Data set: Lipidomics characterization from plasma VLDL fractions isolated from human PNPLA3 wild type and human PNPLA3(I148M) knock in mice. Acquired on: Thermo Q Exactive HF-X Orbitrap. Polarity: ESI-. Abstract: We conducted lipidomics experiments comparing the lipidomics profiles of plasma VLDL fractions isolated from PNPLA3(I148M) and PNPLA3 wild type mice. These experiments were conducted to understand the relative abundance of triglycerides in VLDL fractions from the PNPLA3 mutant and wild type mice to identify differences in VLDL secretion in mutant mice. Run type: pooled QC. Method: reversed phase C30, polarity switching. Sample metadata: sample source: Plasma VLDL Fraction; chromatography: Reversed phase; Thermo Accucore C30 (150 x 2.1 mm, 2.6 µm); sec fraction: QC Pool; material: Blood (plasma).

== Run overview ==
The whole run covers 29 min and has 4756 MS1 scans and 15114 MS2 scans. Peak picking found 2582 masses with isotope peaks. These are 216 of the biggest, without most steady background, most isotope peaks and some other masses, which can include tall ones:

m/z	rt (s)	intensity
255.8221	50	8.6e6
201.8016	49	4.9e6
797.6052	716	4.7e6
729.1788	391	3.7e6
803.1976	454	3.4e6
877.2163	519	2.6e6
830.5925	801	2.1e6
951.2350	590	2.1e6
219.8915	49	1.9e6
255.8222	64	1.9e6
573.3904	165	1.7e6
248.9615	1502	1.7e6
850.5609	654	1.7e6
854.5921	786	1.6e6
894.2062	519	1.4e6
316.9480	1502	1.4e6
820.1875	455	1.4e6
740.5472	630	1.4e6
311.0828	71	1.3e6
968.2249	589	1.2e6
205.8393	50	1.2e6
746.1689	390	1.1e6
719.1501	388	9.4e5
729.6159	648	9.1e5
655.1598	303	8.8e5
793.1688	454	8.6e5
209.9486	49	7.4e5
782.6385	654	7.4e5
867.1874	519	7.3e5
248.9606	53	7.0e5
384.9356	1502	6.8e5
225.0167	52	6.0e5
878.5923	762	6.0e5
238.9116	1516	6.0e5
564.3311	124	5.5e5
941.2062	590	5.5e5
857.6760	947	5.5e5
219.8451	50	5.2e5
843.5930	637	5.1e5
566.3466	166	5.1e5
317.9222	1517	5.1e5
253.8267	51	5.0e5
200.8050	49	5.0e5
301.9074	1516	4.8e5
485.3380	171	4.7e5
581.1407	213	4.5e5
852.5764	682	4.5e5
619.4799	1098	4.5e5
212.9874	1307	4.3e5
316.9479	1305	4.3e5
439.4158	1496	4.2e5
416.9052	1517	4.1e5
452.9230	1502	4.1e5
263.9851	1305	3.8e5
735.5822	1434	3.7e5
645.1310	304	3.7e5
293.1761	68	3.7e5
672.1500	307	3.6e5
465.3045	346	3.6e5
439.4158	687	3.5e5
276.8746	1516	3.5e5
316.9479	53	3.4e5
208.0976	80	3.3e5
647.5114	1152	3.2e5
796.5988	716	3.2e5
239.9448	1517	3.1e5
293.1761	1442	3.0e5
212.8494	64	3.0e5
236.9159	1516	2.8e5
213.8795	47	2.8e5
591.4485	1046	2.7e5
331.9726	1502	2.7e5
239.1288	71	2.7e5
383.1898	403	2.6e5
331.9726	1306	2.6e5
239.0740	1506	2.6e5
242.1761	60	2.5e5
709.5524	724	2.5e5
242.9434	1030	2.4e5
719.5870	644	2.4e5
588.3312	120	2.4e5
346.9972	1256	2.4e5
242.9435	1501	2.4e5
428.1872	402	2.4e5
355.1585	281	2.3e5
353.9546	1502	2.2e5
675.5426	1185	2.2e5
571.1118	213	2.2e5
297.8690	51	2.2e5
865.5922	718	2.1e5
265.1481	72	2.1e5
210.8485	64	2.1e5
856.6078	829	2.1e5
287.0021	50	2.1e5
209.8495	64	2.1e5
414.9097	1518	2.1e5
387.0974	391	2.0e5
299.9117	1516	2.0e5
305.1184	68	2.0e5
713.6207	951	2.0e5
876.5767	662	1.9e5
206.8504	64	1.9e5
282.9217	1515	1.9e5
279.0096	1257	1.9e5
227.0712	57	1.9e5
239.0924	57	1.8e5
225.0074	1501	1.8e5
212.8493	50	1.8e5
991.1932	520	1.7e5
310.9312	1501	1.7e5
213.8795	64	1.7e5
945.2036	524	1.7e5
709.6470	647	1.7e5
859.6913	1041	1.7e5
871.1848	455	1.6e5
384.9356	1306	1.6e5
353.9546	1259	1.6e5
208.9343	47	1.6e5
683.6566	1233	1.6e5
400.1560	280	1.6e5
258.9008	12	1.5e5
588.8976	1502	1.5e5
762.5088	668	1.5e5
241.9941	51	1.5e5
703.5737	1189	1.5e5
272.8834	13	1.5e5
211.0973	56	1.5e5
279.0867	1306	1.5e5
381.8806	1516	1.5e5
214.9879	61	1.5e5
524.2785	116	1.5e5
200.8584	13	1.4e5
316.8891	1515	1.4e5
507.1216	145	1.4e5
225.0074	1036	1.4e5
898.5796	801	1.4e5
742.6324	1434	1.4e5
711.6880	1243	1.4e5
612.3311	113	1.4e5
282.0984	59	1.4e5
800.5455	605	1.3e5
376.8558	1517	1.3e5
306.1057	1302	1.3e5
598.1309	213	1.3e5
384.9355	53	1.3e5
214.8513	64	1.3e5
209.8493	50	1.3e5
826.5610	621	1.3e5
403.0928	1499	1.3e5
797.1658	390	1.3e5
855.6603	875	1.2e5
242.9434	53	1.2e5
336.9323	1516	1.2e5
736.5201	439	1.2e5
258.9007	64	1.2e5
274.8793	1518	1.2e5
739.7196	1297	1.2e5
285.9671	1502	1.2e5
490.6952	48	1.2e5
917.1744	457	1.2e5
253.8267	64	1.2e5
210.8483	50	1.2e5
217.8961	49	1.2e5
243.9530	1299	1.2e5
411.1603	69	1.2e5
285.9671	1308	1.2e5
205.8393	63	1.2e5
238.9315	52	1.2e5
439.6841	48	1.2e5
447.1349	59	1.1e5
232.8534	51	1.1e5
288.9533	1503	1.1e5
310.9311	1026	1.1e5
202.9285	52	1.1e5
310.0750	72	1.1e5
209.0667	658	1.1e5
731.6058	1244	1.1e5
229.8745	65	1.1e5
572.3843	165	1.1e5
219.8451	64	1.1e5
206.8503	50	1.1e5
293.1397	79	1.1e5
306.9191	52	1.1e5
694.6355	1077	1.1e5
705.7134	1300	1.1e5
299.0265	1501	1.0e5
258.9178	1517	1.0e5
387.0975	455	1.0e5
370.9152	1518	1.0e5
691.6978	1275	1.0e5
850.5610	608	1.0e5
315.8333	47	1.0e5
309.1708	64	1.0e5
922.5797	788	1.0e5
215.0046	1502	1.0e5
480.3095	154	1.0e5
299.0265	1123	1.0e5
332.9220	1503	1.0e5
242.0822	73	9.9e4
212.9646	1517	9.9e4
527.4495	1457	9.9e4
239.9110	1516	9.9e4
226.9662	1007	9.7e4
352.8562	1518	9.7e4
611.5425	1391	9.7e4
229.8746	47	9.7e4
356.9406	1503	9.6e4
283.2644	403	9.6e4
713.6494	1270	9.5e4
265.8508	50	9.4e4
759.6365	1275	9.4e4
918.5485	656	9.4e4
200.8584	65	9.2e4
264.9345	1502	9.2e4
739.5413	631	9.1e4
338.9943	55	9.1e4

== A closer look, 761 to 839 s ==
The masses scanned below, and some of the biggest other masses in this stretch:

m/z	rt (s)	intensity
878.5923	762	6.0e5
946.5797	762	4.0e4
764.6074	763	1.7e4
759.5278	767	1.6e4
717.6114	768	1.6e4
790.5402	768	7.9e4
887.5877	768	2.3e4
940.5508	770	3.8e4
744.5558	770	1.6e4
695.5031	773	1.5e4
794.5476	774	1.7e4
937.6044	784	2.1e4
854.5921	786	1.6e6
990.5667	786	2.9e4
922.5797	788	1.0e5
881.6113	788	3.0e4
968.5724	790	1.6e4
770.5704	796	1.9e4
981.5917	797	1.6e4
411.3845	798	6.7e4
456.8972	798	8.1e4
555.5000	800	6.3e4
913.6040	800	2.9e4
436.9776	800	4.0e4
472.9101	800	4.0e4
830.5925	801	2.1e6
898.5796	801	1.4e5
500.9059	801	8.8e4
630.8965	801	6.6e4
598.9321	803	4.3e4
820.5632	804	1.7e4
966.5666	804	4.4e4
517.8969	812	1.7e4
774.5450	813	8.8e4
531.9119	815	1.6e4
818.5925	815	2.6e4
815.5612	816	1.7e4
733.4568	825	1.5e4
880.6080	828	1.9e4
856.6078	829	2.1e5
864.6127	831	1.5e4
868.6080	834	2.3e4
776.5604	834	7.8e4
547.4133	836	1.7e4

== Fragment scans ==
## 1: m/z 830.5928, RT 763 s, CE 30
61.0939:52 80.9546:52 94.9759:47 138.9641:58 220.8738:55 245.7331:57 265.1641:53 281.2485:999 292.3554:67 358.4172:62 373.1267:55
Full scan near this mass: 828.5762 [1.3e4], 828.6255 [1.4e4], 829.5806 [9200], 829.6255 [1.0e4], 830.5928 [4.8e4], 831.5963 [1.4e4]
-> Probably PC 36:2, C44H84NO8P, as [M+HCOO]-. (p = 0.75).
Peak assignments:
- 281.2485 C18H33O2-
- 373.1267 C13H26O10P-

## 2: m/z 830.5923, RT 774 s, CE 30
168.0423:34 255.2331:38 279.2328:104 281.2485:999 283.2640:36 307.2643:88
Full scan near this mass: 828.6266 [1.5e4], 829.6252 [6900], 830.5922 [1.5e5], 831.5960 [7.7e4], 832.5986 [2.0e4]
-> Ion C45H85NO10P-, likely [M+HCOO]- of C44H84NO8P; structure open. (p = 0.91).
Peak assignments:
- 279.2328 C18H31O2-
- 281.2485 C18H33O2-
- 307.2643 C20H35O2-

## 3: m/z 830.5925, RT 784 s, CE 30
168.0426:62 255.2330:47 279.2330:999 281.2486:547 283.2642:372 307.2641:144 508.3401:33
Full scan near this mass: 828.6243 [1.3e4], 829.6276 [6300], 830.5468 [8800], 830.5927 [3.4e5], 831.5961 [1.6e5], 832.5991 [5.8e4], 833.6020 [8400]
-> Ion C45H85NO10P-, likely [M+HCOO]- of C44H84NO8P; structure open. (p = 0.92). Class: Glycerophospholipids.
Peak assignments:
- 168.0426 C4H11NO4P-
- 255.2330 C16H31O2-
- 279.2330 C18H31O2-
- 281.2486 C18H33O2-
- 283.2642 C18H35O2-
- 307.2641 C20H35O2-

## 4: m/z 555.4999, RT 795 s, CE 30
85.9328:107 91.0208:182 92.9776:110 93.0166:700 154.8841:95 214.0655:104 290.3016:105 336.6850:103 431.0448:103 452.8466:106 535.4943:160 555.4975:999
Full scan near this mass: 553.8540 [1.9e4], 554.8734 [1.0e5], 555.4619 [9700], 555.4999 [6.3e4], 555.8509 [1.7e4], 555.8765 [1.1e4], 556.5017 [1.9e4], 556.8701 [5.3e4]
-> Best ion formula, uncertain: C34H67O5-. This ion alone may not settle the call. Some main peaks are unassigned, so the spectrum may be mixed.

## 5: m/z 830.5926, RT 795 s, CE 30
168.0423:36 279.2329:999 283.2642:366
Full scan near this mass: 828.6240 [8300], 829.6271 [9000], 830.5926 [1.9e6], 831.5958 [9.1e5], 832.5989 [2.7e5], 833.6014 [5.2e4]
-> Ion C45H85NO10P-, likely [M+HCOO]- of C44H84NO8P; structure open. (p = 0.97).
Peak assignments:
- 279.2329 C18H31O2-
- 283.2642 C18H35O2-

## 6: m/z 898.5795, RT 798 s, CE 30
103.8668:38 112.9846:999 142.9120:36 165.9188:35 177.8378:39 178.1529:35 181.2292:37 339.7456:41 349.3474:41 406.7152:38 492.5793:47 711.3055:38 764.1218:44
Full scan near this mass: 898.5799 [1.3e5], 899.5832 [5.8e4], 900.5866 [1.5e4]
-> This mass peaks at the same time as that of scan 1, and the two masses fit one molecule, C44H84NO8P, as [M+HCOO]- there and [M+HCOO+HCOONa]- here. That would make the ion C46H86NNaO12P-.
Peak assignments:
- 112.9846 C2H2NaO4-
- 349.3474 C24H45O-

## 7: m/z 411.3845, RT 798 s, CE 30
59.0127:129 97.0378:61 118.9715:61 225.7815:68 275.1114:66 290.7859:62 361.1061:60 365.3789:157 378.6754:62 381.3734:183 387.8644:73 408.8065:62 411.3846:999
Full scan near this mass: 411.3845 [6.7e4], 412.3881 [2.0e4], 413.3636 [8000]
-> Best ion formula, uncertain: C26H51O3-.

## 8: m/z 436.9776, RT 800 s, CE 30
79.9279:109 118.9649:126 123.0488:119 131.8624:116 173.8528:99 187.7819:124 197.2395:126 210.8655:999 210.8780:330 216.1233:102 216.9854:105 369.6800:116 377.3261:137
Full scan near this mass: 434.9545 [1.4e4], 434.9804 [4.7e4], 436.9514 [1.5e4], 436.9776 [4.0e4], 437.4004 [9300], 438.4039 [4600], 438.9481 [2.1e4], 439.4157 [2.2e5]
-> Reads as inorganic or metal-containing ion. (p = 0.65)

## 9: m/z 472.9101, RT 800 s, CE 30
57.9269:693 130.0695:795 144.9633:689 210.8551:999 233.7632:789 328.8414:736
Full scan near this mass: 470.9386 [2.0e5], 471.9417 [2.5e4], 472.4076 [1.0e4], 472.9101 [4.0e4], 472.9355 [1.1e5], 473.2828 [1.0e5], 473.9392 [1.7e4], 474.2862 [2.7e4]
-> Reads as inorganic or metal-containing ion. (p = 0.65) The spectrum may be mixed.

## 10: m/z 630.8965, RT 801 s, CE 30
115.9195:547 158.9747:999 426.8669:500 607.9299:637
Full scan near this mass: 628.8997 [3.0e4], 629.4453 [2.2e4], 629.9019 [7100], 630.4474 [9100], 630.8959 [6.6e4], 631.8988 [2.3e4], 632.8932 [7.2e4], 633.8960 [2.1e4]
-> Reads as inorganic or metal-containing ion. (p = 0.65)

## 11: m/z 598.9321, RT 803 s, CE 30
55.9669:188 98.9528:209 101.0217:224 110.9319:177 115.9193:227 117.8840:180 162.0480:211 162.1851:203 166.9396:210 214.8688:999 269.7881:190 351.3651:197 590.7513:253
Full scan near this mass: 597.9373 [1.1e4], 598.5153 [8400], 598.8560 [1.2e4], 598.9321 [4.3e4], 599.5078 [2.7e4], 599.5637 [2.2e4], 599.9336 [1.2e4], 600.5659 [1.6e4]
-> Reads as inorganic or metal-containing ion. (p = 0.65)

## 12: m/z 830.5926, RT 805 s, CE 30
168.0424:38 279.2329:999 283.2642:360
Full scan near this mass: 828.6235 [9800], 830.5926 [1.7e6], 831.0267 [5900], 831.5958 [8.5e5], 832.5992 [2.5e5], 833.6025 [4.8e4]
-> Probably PC 36:2, C44H84NO8P, as [M+HCOO]-. (p = 0.73).
Peak assignments:
- 279.2329 C18H31O2-
- 283.2642 C18H35O2-

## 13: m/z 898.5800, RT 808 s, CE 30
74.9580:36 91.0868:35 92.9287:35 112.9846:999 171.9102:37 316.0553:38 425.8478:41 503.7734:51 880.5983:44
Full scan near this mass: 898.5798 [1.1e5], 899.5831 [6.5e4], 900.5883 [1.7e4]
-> This mass peaks at the same time as that of scan 1, and together they fit one molecule, C44H84NO8P, as [M+HCOO]- there and [M+HCOO+HCOONa]- here. That would make the ion C46H86NNaO12P-.
Peak assignments:
- 112.9846 C2H2NaO4-

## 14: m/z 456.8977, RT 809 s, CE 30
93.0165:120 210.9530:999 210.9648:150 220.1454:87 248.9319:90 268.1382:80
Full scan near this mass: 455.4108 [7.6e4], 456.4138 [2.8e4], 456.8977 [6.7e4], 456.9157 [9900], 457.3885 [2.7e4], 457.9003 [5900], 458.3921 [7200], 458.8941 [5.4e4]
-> Reads as inorganic or metal-containing ion. (p = 0.65)

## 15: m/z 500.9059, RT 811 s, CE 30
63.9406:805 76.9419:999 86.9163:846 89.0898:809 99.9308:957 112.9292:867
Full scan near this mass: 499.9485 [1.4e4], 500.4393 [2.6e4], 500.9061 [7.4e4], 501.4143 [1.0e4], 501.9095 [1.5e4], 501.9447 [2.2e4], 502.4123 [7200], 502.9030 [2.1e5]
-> Reads as inorganic or metal-containing ion. (p = 0.65)

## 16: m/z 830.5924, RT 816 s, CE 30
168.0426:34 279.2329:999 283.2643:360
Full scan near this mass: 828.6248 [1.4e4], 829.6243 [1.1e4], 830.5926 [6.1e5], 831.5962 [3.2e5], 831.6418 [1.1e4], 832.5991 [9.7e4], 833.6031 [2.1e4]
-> Probably PC 36:2, C44H84NO8P, as [M+HCOO]-. (p = 0.75).
Peak assignments:
- 279.2329 C18H31O2-
- 283.2643 C18H35O2-

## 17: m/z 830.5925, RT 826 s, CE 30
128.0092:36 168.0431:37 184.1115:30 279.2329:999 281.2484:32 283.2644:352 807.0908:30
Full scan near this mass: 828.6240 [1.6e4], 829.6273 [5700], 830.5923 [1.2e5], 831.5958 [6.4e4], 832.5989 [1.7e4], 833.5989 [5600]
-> Tentatively the lipid PC 36:2 (C44H84NO8P, [M+HCOO]-). This scan alone may not settle the call. (p = 0.70).
Peak assignments:
- 279.2329 C18H31O2-
- 283.2644 C18H35O2-

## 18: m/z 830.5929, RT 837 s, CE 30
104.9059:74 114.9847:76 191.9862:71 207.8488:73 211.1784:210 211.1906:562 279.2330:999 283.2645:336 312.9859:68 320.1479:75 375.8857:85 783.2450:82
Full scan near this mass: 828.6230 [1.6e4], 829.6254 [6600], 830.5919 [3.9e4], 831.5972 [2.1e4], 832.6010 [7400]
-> Probably PC 36:2, C44H84NO8P, as [M+HCOO]-. (p = 0.74).
Peak assignments:
- 279.2330 C18H31O2-
- 283.2645 C18H35O2-
- 320.1479 C10H27NO8P-

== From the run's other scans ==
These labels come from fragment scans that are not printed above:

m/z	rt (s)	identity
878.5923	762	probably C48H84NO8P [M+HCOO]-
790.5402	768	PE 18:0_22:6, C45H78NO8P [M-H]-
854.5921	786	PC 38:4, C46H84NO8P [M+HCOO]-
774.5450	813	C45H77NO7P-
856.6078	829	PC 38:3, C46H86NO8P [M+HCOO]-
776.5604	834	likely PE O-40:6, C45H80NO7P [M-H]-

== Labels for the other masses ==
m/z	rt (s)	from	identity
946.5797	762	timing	probably [M+HCOO+HCOONa]- of the molecule that gives 878.5923 (C48H84NO8P)
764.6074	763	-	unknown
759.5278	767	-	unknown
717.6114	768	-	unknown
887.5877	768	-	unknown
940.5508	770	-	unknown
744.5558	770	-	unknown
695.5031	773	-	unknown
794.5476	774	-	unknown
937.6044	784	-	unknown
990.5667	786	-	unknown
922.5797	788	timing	probably [M+HCOO+HCOONa]- of the molecule that gives 854.5921 (PC 38:4)
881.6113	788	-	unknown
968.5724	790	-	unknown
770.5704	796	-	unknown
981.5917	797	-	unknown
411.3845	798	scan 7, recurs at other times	tentatively C26H51O3- (perhaps background, or a peak's tail)
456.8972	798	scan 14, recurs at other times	probably an inorganic or metal-containing ion (perhaps background, or a peak's tail)
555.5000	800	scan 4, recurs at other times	tentatively C34H67O5- (the spectrum may be mixed) (perhaps background, or a peak's tail)
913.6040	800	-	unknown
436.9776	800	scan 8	probably an inorganic or metal-containing ion
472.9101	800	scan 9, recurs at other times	probably an inorganic or metal-containing ion (perhaps background, or a peak's tail)
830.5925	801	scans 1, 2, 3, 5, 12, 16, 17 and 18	likely PC 36:2, C44H84NO8P [M+HCOO]-
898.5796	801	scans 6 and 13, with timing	probably [M+HCOO+HCOONa]- of the molecule that gives 830.5925 (likely PC 36:2)
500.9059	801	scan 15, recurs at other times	probably an inorganic or metal-containing ion (perhaps background, or a peak's tail)
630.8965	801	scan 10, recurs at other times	probably an inorganic or metal-containing ion (perhaps background, or a peak's tail)
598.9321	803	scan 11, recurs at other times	probably an inorganic or metal-containing ion (perhaps background, or a peak's tail)
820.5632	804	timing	probably [M+Cl]- of the molecule that gives 830.5925 (likely PC 36:2)
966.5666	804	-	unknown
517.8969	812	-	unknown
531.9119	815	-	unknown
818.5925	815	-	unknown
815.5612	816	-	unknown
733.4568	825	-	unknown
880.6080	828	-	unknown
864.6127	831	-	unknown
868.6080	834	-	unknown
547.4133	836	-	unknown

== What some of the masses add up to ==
- At 762 s, 2 masses probably come from one molecule, C48H84NO8P: 878.5923 [M+HCOO]- and 946.5797 [M+HCOO+HCOONa]-.
- At 786 s, 2 masses probably come from one molecule, PC 38:4 (C46H84NO8P): 854.5921 [M+HCOO]- and 922.5797 [M+HCOO+HCOONa]-.
- At 801 s, 3 masses probably come from one molecule, likely PC 36:2 (C44H84NO8P): 830.5925 [M+HCOO]-, 820.5632 [M+Cl]- and 898.5796 [M+HCOO+HCOONa]-.